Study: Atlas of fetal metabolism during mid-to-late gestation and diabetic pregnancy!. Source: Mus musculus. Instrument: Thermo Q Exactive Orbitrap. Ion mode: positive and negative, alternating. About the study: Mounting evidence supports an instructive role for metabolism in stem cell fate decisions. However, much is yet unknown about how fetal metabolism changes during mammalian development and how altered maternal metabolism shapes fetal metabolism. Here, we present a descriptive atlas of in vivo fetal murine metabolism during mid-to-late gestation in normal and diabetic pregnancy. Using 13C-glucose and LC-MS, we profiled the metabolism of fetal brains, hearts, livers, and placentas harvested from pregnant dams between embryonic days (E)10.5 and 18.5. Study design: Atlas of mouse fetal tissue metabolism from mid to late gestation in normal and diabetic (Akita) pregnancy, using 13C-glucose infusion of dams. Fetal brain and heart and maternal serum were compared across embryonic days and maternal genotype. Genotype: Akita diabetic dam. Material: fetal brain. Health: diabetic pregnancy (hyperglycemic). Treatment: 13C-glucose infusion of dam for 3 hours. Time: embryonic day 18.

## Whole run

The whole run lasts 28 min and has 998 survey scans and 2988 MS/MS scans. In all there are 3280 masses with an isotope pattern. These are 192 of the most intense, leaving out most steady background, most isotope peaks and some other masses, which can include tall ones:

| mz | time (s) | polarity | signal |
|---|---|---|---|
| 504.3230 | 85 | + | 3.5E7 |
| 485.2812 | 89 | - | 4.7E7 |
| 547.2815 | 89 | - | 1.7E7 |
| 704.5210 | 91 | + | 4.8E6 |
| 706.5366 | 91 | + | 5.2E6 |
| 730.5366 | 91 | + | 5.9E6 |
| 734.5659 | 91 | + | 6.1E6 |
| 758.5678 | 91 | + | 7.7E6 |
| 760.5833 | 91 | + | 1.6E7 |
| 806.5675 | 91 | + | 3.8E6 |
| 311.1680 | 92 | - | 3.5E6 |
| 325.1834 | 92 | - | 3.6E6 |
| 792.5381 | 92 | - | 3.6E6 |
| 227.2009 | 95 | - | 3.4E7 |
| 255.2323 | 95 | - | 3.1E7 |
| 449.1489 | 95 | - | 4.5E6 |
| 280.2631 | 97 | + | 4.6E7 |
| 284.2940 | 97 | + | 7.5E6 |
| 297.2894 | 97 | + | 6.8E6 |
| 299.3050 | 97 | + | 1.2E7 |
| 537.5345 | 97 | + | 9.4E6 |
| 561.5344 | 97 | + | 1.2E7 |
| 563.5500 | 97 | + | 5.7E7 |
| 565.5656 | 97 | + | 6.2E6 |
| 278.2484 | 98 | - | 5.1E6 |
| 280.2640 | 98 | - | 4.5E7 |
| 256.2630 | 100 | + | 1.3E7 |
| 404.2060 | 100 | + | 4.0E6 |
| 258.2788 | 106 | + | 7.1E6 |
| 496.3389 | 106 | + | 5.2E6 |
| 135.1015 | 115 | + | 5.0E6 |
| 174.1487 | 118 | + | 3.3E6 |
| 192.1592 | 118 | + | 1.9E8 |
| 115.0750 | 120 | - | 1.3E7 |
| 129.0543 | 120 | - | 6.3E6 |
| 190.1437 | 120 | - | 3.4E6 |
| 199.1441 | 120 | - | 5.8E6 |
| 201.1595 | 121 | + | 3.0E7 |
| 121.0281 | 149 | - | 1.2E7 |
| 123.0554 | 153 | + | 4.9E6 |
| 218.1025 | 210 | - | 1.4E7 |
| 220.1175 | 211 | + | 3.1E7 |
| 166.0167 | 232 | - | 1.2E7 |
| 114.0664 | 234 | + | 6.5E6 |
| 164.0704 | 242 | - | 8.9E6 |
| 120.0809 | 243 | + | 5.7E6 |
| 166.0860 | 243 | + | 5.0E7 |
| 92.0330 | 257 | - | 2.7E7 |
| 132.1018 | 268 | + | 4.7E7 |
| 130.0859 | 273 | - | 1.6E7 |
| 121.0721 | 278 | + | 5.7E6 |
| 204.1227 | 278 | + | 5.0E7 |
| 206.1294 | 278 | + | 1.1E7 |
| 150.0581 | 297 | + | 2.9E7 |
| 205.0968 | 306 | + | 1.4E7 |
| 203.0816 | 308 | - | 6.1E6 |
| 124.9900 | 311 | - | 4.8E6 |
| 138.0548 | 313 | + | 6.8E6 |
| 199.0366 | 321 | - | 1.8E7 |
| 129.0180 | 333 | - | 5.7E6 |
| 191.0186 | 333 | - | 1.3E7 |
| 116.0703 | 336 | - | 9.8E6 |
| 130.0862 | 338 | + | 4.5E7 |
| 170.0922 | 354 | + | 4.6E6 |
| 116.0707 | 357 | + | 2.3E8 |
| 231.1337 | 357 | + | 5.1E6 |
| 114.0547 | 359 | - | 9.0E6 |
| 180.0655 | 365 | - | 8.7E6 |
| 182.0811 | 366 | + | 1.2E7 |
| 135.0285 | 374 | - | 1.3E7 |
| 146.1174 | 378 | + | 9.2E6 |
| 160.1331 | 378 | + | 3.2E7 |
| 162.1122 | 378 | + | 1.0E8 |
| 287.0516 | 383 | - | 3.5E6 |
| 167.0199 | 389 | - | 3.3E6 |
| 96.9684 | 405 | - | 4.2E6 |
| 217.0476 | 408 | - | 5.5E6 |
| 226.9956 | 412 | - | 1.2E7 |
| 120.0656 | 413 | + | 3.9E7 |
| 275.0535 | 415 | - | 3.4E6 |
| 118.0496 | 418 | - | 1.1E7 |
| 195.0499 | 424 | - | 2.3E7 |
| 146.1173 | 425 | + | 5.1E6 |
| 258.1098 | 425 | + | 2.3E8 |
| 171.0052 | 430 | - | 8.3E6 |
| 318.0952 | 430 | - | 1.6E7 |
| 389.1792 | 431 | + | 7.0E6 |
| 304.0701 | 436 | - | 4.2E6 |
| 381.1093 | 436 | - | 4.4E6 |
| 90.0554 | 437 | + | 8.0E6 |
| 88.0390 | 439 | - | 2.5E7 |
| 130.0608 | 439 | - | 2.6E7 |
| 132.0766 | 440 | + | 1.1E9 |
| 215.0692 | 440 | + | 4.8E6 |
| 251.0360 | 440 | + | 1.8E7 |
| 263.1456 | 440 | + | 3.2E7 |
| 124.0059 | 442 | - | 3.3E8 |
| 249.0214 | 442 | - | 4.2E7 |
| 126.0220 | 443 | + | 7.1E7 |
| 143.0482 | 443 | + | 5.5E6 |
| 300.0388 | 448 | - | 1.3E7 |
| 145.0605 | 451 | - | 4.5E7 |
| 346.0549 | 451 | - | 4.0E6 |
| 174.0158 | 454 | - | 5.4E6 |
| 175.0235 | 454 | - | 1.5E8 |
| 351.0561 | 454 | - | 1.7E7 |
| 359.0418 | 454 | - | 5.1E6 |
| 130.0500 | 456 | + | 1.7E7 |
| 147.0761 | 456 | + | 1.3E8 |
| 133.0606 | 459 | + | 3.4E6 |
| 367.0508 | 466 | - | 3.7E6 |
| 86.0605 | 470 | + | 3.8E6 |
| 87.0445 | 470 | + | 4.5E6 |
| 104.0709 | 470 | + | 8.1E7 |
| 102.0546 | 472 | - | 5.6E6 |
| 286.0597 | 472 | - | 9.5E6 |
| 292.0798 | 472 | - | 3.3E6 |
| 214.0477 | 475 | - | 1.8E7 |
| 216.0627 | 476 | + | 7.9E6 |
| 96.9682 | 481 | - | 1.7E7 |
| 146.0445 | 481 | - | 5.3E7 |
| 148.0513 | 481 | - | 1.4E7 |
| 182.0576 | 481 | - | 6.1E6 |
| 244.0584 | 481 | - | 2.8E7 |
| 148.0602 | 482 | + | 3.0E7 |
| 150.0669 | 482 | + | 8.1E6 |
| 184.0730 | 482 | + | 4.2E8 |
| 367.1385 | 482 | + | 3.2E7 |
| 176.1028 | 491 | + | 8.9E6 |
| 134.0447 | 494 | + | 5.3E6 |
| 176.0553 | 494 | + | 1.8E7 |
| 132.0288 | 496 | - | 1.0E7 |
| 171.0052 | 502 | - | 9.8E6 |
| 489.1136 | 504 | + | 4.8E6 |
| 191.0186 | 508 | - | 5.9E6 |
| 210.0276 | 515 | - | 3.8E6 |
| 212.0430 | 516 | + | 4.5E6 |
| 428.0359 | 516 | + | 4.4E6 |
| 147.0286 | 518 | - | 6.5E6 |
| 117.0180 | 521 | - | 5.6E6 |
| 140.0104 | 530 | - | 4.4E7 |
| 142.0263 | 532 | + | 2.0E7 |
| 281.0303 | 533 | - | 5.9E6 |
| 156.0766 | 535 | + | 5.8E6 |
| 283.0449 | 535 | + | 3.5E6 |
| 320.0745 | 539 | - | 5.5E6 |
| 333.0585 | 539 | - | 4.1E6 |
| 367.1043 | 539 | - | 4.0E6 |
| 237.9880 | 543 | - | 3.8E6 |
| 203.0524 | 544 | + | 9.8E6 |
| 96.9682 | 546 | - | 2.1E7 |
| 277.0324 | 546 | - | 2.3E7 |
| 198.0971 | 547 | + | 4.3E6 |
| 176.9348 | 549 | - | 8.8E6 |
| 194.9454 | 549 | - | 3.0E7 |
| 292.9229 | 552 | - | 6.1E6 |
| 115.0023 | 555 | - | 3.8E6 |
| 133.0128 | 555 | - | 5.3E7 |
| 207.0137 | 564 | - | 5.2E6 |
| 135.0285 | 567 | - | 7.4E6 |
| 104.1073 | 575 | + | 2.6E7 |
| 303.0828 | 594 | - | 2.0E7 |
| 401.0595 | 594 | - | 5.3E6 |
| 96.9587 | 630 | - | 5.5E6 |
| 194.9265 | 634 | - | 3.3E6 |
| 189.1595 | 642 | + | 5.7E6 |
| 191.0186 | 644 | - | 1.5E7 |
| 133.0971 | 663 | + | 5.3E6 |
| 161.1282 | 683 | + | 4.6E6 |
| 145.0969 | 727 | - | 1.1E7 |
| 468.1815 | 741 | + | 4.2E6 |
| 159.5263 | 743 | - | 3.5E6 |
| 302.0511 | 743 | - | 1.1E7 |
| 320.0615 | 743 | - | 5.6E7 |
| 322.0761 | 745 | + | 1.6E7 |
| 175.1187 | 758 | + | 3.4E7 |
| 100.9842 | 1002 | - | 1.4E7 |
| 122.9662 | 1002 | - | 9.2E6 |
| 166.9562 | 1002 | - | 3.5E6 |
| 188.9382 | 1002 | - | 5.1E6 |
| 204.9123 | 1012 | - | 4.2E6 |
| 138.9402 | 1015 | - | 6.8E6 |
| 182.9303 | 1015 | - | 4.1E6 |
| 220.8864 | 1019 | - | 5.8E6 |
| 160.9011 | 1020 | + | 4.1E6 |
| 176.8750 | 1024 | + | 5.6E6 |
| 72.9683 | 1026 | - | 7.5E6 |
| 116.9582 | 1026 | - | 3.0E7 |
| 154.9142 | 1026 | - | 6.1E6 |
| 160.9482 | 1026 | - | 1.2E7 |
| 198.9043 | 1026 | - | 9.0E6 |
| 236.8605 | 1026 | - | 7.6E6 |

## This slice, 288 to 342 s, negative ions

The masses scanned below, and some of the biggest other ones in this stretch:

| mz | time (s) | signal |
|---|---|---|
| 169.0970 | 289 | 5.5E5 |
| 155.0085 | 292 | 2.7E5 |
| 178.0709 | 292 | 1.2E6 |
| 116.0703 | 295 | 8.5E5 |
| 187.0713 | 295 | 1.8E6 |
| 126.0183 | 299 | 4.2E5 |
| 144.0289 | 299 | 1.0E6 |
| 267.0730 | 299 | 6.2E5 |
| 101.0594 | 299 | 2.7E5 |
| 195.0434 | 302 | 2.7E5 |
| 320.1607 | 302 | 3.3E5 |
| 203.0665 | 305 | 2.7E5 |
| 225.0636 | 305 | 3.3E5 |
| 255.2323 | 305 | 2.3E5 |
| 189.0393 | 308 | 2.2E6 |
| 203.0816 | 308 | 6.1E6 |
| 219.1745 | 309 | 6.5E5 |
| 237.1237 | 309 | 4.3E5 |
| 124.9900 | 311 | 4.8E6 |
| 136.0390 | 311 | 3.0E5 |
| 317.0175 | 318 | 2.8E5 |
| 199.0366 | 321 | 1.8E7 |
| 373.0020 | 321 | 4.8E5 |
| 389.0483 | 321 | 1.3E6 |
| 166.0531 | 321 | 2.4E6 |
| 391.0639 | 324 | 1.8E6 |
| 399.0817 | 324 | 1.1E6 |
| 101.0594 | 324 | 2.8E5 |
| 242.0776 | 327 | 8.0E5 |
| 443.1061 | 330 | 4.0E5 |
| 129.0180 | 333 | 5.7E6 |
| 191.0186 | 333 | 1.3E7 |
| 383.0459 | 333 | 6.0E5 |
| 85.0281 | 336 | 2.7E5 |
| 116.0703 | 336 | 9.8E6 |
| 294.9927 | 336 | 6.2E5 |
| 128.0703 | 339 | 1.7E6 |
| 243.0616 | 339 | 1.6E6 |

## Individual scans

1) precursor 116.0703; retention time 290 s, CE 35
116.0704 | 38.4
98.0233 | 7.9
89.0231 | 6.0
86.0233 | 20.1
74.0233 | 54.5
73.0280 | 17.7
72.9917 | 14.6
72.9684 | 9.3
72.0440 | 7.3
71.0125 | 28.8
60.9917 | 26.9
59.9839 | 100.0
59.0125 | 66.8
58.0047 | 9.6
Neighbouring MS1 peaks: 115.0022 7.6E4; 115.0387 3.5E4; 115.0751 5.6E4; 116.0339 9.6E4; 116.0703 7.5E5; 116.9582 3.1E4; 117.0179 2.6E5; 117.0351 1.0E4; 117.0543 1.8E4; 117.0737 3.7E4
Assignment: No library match. Formula: undetermined. Neutral losses: C3H6 to 74.0233, C2H7N to 71.0125.

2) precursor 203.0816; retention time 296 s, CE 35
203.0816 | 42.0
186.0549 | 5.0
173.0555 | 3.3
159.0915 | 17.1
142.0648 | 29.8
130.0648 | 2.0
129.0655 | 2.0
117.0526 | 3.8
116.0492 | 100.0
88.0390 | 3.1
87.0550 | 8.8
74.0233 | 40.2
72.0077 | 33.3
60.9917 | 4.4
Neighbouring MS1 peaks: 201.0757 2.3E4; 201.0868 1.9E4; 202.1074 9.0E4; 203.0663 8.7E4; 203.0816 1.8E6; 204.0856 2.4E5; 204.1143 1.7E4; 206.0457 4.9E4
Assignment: Ion formula probably C11H11N2O2-. This spectrum alone may not be enough to confirm it.

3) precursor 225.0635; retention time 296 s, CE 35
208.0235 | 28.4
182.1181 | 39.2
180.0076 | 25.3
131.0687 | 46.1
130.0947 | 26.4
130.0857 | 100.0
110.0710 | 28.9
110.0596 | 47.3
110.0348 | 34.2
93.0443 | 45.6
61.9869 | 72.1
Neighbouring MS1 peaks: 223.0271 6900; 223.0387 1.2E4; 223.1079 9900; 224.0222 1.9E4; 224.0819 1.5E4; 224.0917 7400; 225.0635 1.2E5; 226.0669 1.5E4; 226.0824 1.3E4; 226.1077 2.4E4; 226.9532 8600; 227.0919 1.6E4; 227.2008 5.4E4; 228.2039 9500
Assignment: The ion is C11H10N2NaO2-. Another ion of the same compound would help confirm this. Much of the strong signal is not assigned to this ion.

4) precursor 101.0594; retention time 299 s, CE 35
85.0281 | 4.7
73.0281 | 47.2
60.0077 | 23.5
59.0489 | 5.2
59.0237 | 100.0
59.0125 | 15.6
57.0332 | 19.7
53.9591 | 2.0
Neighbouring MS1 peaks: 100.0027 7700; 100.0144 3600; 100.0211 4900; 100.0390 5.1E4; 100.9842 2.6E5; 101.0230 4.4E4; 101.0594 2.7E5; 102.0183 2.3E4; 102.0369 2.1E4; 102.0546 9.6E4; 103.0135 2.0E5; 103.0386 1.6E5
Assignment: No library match. Formula: undetermined. Neutral losses: C2H4 to 73.0281. The spectrum may be mixed.

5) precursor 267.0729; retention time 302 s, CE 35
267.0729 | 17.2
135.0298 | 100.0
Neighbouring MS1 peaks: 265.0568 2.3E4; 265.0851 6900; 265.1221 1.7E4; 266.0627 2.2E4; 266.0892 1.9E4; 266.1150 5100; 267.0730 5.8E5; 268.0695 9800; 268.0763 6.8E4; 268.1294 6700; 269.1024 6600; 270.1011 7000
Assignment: [M-H]- of C10H12N4O5, probably Inosine, O=c1nc[nH]c2c1ncn2C1OC(CO)C(O)C1O.
Possible structures for C10H12N4O5 [M-H]- (probability): 74% Inosine, O=c1nc[nH]c2c1ncn2C1OC(CO)C(O)C1O; 6% Allopurinol riboside, OCC1OC(n2ncc3c(O)ncnc32)C(O)C1O; 20% none of these
Annotated peaks: 267.0729 C10H11N4O5- precursor; 135.0298 C4H7O5- (C6H4N4 lost)

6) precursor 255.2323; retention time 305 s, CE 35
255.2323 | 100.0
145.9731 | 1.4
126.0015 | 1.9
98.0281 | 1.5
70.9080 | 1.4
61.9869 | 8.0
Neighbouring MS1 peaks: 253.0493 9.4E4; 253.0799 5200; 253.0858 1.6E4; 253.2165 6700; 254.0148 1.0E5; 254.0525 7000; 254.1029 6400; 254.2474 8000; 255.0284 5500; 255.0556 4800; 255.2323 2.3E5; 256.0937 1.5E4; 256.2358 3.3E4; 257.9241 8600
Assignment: The ion is C16H31O2-.

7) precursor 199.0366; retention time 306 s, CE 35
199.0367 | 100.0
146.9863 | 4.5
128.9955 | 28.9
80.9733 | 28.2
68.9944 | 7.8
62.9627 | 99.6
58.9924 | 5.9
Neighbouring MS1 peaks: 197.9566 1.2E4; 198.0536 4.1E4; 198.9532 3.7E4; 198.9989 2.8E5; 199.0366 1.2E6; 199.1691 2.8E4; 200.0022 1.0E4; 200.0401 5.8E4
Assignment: Ion formula probably C5H12O6P-.

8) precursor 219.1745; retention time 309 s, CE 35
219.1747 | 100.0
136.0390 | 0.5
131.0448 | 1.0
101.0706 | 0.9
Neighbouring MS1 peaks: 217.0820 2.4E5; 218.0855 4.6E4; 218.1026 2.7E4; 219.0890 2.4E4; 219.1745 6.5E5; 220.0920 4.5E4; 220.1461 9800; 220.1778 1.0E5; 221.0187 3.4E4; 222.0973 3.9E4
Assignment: Ion formula probably C15H23O-.

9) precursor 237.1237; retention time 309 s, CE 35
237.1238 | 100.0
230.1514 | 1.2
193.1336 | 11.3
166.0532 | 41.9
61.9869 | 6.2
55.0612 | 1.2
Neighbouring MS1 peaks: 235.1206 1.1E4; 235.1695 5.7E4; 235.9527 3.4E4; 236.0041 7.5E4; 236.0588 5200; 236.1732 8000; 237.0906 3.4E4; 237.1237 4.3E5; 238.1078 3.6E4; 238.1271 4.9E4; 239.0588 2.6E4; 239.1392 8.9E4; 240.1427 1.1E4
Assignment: Ion formula probably C12H17N2O3-. A better scan would help confirm this.

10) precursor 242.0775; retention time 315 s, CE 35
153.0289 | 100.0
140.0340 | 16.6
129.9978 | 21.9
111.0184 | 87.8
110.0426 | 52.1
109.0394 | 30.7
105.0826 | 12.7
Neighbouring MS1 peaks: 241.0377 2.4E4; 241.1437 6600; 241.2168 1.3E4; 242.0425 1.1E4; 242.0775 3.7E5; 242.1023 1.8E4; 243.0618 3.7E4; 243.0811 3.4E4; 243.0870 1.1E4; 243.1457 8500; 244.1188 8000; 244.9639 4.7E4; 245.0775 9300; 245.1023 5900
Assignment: Likely formula C9H13N3O5 ([M-H]-, ion C9H12N3O5-). Much of the strong signal is not assigned to this ion.

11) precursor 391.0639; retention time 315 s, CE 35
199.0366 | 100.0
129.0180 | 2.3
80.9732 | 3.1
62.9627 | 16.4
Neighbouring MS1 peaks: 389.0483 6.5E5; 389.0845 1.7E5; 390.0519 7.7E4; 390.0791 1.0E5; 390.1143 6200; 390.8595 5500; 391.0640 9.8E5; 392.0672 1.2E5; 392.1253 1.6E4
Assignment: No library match. Tentative formulas, best first: C12H16N4O9P-, score 0.32.

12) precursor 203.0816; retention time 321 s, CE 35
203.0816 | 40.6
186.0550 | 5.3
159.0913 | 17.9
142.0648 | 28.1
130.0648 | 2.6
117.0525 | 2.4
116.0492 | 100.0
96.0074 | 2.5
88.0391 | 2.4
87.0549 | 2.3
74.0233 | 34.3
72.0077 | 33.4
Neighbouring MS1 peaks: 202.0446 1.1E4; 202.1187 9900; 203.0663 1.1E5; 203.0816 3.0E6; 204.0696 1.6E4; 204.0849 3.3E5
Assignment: Ion formula probably C11H11N2O2-. This spectrum alone may not be enough to confirm it.

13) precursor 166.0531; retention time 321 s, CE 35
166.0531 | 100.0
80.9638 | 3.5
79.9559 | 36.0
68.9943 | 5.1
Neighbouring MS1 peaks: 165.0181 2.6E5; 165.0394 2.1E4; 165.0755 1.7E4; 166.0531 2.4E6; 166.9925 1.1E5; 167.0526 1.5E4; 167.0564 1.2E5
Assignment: Reads as inorganic or metal-containing ion. A better scan would help confirm this.

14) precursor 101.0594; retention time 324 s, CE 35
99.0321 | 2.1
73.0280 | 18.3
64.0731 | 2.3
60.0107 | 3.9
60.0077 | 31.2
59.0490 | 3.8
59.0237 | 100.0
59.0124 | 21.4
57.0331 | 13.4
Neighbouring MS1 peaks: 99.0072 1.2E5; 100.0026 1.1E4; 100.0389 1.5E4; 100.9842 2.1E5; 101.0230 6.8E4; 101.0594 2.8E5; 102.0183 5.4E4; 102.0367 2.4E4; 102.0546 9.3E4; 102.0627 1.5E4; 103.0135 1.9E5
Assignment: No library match. Formula: undetermined. The spectrum may be mixed.

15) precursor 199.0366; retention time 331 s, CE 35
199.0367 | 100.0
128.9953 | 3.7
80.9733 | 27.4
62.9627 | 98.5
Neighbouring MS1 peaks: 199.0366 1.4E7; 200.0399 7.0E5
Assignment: Ion formula probably C5H12O6P-.

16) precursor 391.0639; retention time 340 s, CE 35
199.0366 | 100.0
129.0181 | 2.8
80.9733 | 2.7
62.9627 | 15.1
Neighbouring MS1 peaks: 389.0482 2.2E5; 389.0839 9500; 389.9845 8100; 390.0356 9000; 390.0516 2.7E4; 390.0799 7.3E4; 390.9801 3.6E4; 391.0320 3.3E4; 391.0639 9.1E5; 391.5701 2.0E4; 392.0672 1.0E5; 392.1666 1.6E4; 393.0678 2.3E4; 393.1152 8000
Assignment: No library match. Tentative formulas, best first: C12H16N4O9P-, score 0.16.

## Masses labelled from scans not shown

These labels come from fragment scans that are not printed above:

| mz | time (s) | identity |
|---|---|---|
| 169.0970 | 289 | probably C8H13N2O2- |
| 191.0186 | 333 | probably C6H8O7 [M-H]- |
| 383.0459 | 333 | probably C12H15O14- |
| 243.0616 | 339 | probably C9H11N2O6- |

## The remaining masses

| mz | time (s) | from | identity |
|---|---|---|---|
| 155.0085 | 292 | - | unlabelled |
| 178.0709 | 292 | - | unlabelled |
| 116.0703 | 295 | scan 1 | unlabelled |
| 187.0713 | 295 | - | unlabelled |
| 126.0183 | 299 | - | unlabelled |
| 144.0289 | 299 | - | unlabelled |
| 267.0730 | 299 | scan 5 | likely Inosine, C10H12N4O5 [M-H]- |
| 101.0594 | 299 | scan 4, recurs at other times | unlabelled (perhaps background, or a peak's tail) |
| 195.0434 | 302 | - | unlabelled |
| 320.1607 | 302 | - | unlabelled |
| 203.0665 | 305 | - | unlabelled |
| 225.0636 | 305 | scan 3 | probably C11H10N2NaO2- (the spectrum may be mixed) |
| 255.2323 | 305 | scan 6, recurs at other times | probably C16H31O2- (perhaps background, or a peak's tail) |
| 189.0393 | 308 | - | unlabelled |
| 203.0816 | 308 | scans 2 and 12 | tentatively C11H11N2O2- |
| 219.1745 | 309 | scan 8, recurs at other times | tentatively C15H23O- (perhaps background, or a peak's tail) |
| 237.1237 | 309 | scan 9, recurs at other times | tentatively C12H17N2O3- (perhaps background, or a peak's tail) |
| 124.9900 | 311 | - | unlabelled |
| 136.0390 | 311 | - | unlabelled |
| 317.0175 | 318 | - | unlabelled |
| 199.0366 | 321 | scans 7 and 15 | tentatively C5H12O6P- |
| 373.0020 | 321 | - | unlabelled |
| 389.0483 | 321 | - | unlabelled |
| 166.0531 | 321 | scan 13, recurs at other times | probably an inorganic or metal-containing ion (perhaps background, or a peak's tail) |
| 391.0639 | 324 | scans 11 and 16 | unlabelled |
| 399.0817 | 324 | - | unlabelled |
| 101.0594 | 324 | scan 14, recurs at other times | unlabelled (perhaps background, or a peak's tail) |
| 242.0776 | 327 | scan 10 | probably C9H13N3O5 [M-H]- (the spectrum may be mixed) |
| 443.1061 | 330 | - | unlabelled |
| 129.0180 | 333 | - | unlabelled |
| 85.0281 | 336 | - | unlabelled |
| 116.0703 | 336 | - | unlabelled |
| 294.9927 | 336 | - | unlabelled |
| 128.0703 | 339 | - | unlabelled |